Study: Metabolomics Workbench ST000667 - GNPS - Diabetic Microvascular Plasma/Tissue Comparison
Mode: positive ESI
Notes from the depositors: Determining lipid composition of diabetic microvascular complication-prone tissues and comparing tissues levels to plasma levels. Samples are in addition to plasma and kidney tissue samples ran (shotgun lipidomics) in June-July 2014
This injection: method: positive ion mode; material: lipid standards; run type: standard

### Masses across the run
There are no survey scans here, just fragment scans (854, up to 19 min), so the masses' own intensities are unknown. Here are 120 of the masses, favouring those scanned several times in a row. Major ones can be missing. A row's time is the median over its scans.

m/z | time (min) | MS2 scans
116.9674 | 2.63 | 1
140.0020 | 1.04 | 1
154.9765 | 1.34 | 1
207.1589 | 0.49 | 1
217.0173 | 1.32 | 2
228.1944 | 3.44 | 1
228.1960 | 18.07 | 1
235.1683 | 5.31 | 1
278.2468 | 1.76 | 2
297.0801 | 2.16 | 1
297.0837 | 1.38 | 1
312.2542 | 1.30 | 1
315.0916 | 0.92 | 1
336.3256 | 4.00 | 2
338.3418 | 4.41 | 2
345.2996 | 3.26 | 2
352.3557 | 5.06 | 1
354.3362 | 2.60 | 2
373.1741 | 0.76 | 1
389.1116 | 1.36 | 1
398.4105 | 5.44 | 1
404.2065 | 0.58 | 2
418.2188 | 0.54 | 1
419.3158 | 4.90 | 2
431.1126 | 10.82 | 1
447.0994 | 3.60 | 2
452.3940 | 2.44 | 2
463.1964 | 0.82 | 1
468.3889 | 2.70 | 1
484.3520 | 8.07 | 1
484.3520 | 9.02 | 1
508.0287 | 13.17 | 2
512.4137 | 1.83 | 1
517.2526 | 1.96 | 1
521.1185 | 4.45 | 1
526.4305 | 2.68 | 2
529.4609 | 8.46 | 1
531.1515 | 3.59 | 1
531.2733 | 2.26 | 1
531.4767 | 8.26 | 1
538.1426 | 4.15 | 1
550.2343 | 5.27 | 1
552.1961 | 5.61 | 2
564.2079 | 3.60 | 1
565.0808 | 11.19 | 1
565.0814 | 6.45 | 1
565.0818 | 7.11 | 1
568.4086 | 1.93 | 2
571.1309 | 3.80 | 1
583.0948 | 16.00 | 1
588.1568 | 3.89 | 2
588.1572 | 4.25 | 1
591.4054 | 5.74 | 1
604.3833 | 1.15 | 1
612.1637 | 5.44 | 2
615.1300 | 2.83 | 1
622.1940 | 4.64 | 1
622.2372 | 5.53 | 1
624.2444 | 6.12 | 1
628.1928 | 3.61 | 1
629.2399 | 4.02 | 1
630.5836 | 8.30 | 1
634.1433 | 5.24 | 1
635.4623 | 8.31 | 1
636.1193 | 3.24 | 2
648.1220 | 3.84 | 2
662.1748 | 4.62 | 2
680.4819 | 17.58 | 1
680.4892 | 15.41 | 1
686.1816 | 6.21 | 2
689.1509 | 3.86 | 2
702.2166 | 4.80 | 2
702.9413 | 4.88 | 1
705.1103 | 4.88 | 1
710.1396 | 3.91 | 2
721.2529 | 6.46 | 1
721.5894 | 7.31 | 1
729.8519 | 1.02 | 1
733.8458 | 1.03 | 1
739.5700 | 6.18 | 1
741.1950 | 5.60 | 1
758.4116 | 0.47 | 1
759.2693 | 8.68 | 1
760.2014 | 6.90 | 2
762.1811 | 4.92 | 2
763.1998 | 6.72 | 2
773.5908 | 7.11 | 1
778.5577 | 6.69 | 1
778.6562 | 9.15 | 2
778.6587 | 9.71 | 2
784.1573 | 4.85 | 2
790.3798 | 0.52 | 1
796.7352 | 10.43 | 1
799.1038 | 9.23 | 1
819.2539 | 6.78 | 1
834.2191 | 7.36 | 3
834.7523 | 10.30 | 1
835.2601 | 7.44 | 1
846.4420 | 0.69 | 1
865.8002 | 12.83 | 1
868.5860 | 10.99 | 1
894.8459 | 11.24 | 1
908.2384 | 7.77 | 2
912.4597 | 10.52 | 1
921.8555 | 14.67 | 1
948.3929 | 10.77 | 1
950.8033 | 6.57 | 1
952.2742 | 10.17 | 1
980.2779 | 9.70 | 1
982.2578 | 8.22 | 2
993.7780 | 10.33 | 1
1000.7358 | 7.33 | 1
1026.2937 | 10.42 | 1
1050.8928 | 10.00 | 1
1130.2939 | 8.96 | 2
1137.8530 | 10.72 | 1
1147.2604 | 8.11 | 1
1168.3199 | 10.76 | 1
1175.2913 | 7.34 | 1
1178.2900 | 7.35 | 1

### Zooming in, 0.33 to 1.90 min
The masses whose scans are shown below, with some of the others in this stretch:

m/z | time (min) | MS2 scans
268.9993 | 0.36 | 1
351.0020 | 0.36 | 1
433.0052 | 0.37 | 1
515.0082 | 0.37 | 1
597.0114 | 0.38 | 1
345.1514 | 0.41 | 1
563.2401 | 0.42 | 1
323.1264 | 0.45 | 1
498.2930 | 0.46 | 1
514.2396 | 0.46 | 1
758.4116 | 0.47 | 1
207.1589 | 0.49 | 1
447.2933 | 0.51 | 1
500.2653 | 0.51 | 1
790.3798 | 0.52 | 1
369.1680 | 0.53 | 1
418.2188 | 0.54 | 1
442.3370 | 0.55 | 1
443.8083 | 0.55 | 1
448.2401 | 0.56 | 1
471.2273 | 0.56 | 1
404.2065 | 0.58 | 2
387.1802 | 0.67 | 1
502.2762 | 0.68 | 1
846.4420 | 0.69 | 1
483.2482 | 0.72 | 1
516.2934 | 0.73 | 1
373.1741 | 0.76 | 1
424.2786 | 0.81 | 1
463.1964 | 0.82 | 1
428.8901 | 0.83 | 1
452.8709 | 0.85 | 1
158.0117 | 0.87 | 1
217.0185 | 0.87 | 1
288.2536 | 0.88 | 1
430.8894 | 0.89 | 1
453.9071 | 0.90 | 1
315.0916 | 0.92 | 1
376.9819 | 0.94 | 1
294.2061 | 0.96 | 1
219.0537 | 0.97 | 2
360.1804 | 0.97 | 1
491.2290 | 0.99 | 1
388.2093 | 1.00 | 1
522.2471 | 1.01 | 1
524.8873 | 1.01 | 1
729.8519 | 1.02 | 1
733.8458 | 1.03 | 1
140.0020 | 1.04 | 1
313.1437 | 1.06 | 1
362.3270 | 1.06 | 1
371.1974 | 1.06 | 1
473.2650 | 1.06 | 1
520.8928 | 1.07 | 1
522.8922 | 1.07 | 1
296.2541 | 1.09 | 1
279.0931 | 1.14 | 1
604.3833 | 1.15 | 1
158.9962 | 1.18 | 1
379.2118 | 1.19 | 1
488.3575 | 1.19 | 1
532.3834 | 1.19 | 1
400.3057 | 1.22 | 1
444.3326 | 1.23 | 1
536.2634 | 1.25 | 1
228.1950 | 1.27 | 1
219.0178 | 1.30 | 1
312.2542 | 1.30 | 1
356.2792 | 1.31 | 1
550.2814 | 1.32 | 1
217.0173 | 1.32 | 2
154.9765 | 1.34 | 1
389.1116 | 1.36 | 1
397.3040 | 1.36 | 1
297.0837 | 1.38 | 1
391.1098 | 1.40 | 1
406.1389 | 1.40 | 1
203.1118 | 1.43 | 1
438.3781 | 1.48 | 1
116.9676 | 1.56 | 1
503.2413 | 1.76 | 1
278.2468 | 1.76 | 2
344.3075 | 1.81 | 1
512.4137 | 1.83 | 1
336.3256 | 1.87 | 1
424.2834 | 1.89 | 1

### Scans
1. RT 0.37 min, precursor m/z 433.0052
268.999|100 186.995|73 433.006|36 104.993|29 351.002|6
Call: Likely salt cluster ion: C10H15O10Na6+. Confidence 0.83.

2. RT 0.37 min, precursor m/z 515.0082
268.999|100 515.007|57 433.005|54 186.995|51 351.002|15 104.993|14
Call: Likely salt cluster ion: C12H18O12Na7+. Confidence 0.92.

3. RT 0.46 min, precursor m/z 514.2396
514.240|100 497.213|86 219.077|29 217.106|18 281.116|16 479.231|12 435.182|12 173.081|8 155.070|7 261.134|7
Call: Ion C23H36N3O10+, likely [M+NH4]+ of C23H32N2O10; structure open. Confidence 0.73.
Assigned peaks:
  m/z 155.070 C8H11O3+
  m/z 173.081 C8H13O4+
  m/z 219.077 C11H11N2O3+
  m/z 261.134 C12H21O6+
  m/z 497.213 C23H33N2O10+ (loss of NH3)
  m/z 514.240 C23H36N3O10+ precursor

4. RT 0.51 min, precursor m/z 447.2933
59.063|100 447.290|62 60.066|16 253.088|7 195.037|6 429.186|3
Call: Composition C21H44NaO8+; not identified further. This ion alone may not settle the call.

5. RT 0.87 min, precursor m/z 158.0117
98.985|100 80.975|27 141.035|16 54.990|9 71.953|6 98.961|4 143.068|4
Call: Likely inorganic or metal-containing ion. Confidence 0.80.

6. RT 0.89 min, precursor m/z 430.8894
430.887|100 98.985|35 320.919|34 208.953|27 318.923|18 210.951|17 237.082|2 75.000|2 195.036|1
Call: Likely inorganic or metal-containing ion. Confidence 0.80.

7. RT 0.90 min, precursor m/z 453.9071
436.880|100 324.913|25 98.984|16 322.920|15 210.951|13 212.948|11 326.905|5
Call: Likely inorganic or metal-containing ion. Confidence 0.80.

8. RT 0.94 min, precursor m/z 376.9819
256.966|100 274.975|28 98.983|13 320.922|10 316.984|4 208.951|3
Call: Likely inorganic or metal-containing ion. Confidence 0.80.

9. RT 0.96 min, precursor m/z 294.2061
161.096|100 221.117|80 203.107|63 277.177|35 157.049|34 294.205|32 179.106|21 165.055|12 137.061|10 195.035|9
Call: Ion C17H28NO3+, likely [M+NH4]+ of C17H24O3; structure open. This scan alone may not settle the call. Confidence 0.84.
Assigned peaks:
  m/z 137.061 C8H9O2+
  m/z 161.096 C11H13O+
  m/z 165.055 C9H9O3+
  m/z 179.106 C11H15O2+
  m/z 221.117 C13H17O3+ (loss of C4H11N)
  m/z 294.205 C17H28NO3+ precursor

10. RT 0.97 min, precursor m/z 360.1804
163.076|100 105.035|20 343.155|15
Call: [M+NH4]+ of C20H22O5; a weak lead is Di(propylene glycol) dibenzoate, CC(COCC(C)OC(=O)c1ccccc1)OC(=O)c1ccccc1 or something close to it. Confidence 0.58.
Assigned peaks:
  m/z 105.035 C7H5O+
  m/z 163.076 C10H11O2+
  m/z 343.155 C20H23O5+ (loss of NH3)
Candidates for C20H22O5 [M+NH4]+, with the chance of each:
  Di(propylene glycol) dibenzoate, CC(COCC(C)OC(=O)c1ccccc1)OC(=O)c1ccccc1, p=40%
  3-(3-benzoyloxypropoxy)propyl benzoate, O=C(OCCCOCCCOC(=O)c1ccccc1)c1ccccc1, p=8%
  2-(2-benzoyloxypropoxy)propyl benzoate, CC(COC(=O)c1ccccc1)OCC(C)OC(=O)c1ccccc1, p=4%
  2-(1-benzoyloxypropan-2-yloxy)propyl benzoate, CC(COC(=O)c1ccccc1)OC(C)COC(=O)c1ccccc1, p=3%
  other, p=45%

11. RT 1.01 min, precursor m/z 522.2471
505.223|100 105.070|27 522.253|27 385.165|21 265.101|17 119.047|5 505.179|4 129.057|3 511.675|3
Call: Neutral losses: NH3 to 505.223. Small ions: 105.070 C8H9+. Formula candidates: C28H37NNaO7+ 0.27.

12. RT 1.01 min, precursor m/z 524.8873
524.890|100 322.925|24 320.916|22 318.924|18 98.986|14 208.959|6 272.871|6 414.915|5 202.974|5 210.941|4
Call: Likely inorganic or metal-containing ion. Confidence 0.80.

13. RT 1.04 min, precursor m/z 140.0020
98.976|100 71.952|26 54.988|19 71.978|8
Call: Likely inorganic or metal-containing ion. Confidence 0.80.

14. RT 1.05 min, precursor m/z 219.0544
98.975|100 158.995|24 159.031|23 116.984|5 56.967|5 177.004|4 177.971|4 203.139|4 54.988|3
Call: Likely metal adduct ion. Confidence 0.60.

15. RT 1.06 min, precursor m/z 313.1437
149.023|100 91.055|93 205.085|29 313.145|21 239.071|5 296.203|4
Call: Likely Benzyl butyl phthalate, CCCCOC(=O)c1ccccc1C(=O)OCc1ccccc1 or a close isomer (C19H20O4, [M+H]+). Confidence 0.81. Class: Benzene and substituted derivatives.
Assigned peaks:
  m/z 91.055 C7H7+
  m/z 149.023 C8H5O3+
  m/z 205.085 C12H13O3+
  m/z 239.071 C15H11O3+ (loss of C4H10O)
  m/z 313.145 C19H21O4+ precursor
Candidates for C19H20O4 [M+H]+, with the chance of each:
  Benzyl butyl phthalate, CCCCOC(=O)c1ccccc1C(=O)OCc1ccccc1, p=45%
  other, p=55%

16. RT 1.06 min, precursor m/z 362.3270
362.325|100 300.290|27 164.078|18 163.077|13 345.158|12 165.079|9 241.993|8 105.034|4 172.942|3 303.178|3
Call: Likely CCCCCCCCCCCCN(CCOCCO)CCOCCO or a close isomer (C20H43NO4, [M+H]+).

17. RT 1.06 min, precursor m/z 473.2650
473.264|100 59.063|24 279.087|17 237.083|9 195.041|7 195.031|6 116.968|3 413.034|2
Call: Composition C22H43NaO7P+; not identified further. This ion alone may not settle the call.

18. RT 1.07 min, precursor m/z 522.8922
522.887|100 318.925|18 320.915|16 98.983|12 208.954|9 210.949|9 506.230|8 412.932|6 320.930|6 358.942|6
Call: Likely inorganic or metal-containing ion. Confidence 0.80.

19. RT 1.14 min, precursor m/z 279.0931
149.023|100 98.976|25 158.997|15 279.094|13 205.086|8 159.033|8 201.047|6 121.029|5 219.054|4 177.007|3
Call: Composition C18H16OP+; not identified further. Some main peaks are unassigned, so the spectrum may be mixed.

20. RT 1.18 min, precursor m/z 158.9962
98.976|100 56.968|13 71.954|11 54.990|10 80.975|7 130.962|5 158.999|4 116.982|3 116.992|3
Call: Likely inorganic or metal-containing ion. Confidence 0.80.

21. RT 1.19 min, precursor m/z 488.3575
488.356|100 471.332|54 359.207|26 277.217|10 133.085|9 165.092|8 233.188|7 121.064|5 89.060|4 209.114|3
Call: [M+NH4]+ of C26H46O7, probably CC(C)(C)CC(C)(C)c1ccc(OCCOCCOCCOCCOCCOCCO)cc1. Confidence 0.78.
Assigned peaks:
  m/z 121.064 C8H9O+
  m/z 165.092 C10H13O2+
  m/z 233.188 C16H25O+
  m/z 359.207 C18H31O7+
  m/z 471.332 C26H47O7+ (loss of NH3)
  m/z 488.356 C26H50NO7+ precursor
Candidates for C26H46O7 [M+NH4]+, with the chance of each:
  CC(C)(C)CC(C)(C)c1ccc(OCCOCCOCCOCCOCCOCCO)cc1, p=78%
  other, p=22%

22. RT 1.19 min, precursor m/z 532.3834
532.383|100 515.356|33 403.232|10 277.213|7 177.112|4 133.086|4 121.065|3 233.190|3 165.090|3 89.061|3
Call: [M+NH4]+ of C28H50O8, probably CC(C)(C)CC(C)(C)c1ccc(OCCOCCOCCOCCOCCOCCOCCO)cc1. Confidence 0.72. Class: Benzene and substituted derivatives.
Assigned peaks:
  m/z 121.065 C8H9O+
  m/z 165.090 C10H13O2+
  m/z 233.190 C16H25O+
  m/z 403.232 C20H35O8+
  m/z 515.356 C28H51O8+ (loss of NH3)
  m/z 532.383 C28H54NO8+ precursor
Candidates for C28H50O8 [M+NH4]+, with the chance of each:
  CC(C)(C)CC(C)(C)c1ccc(OCCOCCOCCOCCOCCOCCOCCO)cc1, p=72%
  CCCCCC(C)(C)c1ccc(OCCOCCOCCOCCOCCOCCOCCO)cc1, p=3%
  other, p=25%

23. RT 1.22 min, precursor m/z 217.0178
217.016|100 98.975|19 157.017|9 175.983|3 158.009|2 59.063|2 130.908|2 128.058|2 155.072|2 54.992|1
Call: Likely metal adduct ion. Confidence 0.62.

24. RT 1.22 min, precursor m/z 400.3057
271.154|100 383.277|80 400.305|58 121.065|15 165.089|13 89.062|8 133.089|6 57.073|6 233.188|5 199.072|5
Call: [M+NH4]+ of C22H38O5; best candidate, uncertain: Triton X-45(n=4), CC(C)(C)CC(C)(C)c1ccc(OCCOCCOCCOCCO)cc1. Confidence 0.69.
Assigned peaks:
  m/z 121.065 C8H9O+
  m/z 271.154 C14H23O5+
  m/z 383.277 C22H39O5+ (loss of NH3)
  m/z 400.305 C22H42NO5+ precursor
Candidates for C22H38O5 [M+NH4]+, with the chance of each:
  Triton X-45(n=4), CC(C)(C)CC(C)(C)c1ccc(OCCOCCOCCOCCO)cc1, p=69%
  CCCCCC(C)(C)c1ccc(OCCOCCOCCOCCO)cc1, p=3%
  other, p=28%

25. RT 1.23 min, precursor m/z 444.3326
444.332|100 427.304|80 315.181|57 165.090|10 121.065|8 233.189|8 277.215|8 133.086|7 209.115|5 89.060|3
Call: [M+NH4]+ of C24H42O6, probably CC(C)(C)CC(C)(C)c1ccc(OCCOCCOCCOCCOCCO)cc1. Confidence 0.74.
Assigned peaks:
  m/z 121.065 C8H9O+
  m/z 165.090 C10H13O2+
  m/z 233.189 C16H25O+
  m/z 315.181 C16H27O6+
  m/z 427.304 C24H43O6+ (loss of NH3)
  m/z 444.332 C24H46NO6+ precursor
Candidates for C24H42O6 [M+NH4]+, with the chance of each:
  CC(C)(C)CC(C)(C)c1ccc(OCCOCCOCCOCCOCCO)cc1, p=74%
  CCCCCC(C)(C)c1ccc(OCCOCCOCCOCCOCCO)cc1, p=5%
  other, p=21%

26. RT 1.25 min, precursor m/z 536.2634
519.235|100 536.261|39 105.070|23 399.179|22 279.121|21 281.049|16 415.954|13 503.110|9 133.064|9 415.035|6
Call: Neutral losses: NH3 to 519.235. Formula candidates: C31H38NO7+ 0.55. Under C31H38NO7+: assigned ions: 519.235 C31H35O7+, 399.179 C23H27O6+, 279.121 C15H19O5+, 133.064 C9H9O+, 105.070 C8H9+.

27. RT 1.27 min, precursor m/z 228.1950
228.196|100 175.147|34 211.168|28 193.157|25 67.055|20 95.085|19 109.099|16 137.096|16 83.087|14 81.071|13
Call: Composition C13H26NO2+; not identified further.

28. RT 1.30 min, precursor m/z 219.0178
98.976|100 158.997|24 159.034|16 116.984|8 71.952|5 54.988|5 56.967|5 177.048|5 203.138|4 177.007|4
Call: Likely metal adduct ion. Confidence 0.66.

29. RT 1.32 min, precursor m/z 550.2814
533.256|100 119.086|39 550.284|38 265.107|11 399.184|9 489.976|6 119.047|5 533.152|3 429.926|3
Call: Tentative composition C32H40NO7+. Confidence 0.58.
Assigned peaks:
  m/z 119.086 C9H11+
  m/z 265.107 C14H17O5+
  m/z 533.256 C32H37O7+ (loss of NH3)
  m/z 550.284 C32H40NO7+ precursor

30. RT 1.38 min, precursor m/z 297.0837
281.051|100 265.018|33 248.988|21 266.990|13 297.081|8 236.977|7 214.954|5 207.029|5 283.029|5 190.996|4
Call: Likely siloxane background ion. Confidence 0.95.

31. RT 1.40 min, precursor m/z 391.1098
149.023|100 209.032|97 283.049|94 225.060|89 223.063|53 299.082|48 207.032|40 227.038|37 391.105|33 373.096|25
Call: Unknown.

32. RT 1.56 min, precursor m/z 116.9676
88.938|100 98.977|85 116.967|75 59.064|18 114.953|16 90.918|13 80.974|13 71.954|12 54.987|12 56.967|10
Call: Likely inorganic or metal-containing ion. Confidence 0.80.

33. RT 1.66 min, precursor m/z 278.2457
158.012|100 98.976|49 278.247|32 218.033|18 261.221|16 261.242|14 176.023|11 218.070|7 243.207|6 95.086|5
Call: Tentative composition C18H32NO+. Some main peaks are unassigned, so the spectrum may be mixed.

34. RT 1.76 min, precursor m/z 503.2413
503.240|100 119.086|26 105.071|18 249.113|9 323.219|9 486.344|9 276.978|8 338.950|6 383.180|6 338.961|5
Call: Small ions: 119.086 C9H11+, 105.071 C8H9+.

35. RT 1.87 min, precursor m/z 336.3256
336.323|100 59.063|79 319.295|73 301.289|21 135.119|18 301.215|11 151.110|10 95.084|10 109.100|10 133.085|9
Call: Neutral losses: H2O + NH3 to 301.289.

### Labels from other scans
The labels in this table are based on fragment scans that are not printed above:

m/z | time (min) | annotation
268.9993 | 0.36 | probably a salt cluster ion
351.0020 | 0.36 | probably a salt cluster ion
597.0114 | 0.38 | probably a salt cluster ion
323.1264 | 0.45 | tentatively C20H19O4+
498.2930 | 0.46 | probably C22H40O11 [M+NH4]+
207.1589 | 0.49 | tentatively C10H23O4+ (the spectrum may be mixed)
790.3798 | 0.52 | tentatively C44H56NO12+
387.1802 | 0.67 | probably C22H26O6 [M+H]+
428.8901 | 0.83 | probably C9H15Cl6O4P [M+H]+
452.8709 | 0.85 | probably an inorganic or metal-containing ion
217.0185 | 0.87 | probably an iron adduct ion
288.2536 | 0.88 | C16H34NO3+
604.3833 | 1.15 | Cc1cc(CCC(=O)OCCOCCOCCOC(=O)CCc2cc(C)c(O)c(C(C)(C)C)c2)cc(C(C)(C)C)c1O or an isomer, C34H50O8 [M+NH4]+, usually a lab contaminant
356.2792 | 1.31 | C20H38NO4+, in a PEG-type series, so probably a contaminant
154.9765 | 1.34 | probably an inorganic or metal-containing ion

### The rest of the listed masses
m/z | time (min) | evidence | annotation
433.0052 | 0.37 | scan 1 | probably a salt cluster ion
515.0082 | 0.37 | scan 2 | probably a salt cluster ion
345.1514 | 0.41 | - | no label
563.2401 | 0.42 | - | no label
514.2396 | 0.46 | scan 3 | probably C23H32N2O10 [M+NH4]+
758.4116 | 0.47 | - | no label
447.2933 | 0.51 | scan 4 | probably C21H44NaO8+
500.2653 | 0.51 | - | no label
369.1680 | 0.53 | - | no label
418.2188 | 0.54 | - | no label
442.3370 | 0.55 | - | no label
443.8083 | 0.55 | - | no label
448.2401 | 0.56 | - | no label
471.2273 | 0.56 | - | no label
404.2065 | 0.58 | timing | probably [M+NH4]+ of the molecule that gives 387.1802 (C22H26O6)
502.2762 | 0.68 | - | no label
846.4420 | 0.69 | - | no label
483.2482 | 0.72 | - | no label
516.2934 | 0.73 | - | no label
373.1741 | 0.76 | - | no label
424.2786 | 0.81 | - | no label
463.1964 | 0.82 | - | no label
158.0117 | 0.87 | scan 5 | probably an inorganic or metal-containing ion
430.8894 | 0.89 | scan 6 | probably an inorganic or metal-containing ion
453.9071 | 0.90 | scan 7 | probably an inorganic or metal-containing ion
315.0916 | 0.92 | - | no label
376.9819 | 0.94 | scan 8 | probably an inorganic or metal-containing ion
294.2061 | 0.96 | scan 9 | probably C17H24O3 [M+NH4]+
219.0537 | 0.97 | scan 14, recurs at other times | probably a metal adduct ion (perhaps background, or a peak's tail)
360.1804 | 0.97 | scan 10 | tentatively Di(propylene glycol) dibenzoate or an isomer, C20H22O5 [M+NH4]+, usually a lab contaminant
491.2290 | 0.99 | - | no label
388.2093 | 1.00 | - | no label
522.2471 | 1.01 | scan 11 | no label
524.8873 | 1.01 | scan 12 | probably an inorganic or metal-containing ion
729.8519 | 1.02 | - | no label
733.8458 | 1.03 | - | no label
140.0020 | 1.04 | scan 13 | probably an inorganic or metal-containing ion
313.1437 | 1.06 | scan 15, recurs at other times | likely Benzyl butyl phthalate or an isomer, C19H20O4 [M+H]+, usually a lab contaminant (perhaps background, or a peak's tail)
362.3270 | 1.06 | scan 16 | likely CCCCCCCCCCCCN(CCOCCO)CCOCCO or an isomer, C20H43NO4 [M+H]+, usually a lab contaminant
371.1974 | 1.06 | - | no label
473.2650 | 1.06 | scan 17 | probably C22H43NaO7P+
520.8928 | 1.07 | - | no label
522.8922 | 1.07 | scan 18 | probably an inorganic or metal-containing ion
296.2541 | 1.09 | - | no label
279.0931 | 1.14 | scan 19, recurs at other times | probably C18H16OP+ (the spectrum may be mixed) (perhaps background, or a peak's tail)
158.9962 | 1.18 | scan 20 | probably an inorganic or metal-containing ion
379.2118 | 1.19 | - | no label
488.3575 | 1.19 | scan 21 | likely CC(C)(C)CC(C)(C)c1ccc(OCCOCCOCCOCCOCCOCCO)cc1, C26H46O7 [M+NH4]+, usually a lab contaminant
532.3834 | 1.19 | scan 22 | likely CC(C)(C)CC(C)(C)c1ccc(OCCOCCOCCOCCOCCOCCOCCO)cc1, C28H50O8 [M+NH4]+, usually a lab contaminant
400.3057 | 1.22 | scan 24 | tentatively Triton X-45(n=4), C22H38O5 [M+NH4]+, usually a lab contaminant
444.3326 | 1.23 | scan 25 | likely CC(C)(C)CC(C)(C)c1ccc(OCCOCCOCCOCCOCCO)cc1, C24H42O6 [M+NH4]+, usually a lab contaminant
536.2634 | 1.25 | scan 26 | no label
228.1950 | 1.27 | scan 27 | probably C13H26NO2+
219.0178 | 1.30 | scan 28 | probably a metal adduct ion
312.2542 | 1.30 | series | likely an ethoxylated polymer, in a series 44.026 Da apart in neutral mass
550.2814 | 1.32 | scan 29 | tentatively C32H40NO7+
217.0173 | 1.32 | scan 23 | probably a metal adduct ion
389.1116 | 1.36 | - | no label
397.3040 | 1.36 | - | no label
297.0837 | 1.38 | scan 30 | probably a siloxane background ion
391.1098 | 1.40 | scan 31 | no label
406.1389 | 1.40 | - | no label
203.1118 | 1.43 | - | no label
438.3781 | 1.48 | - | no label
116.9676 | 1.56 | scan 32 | probably an inorganic or metal-containing ion
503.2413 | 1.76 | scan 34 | no label
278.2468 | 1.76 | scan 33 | tentatively C18H32NO+ (the spectrum may be mixed)
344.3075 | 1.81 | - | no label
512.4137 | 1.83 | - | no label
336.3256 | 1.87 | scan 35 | no label
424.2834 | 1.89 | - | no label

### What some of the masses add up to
- At 0.67 min, 2 masses probably come from one molecule, C22H26O6: 387.1802 [M+H]+ and 404.2065 [M+NH4]+.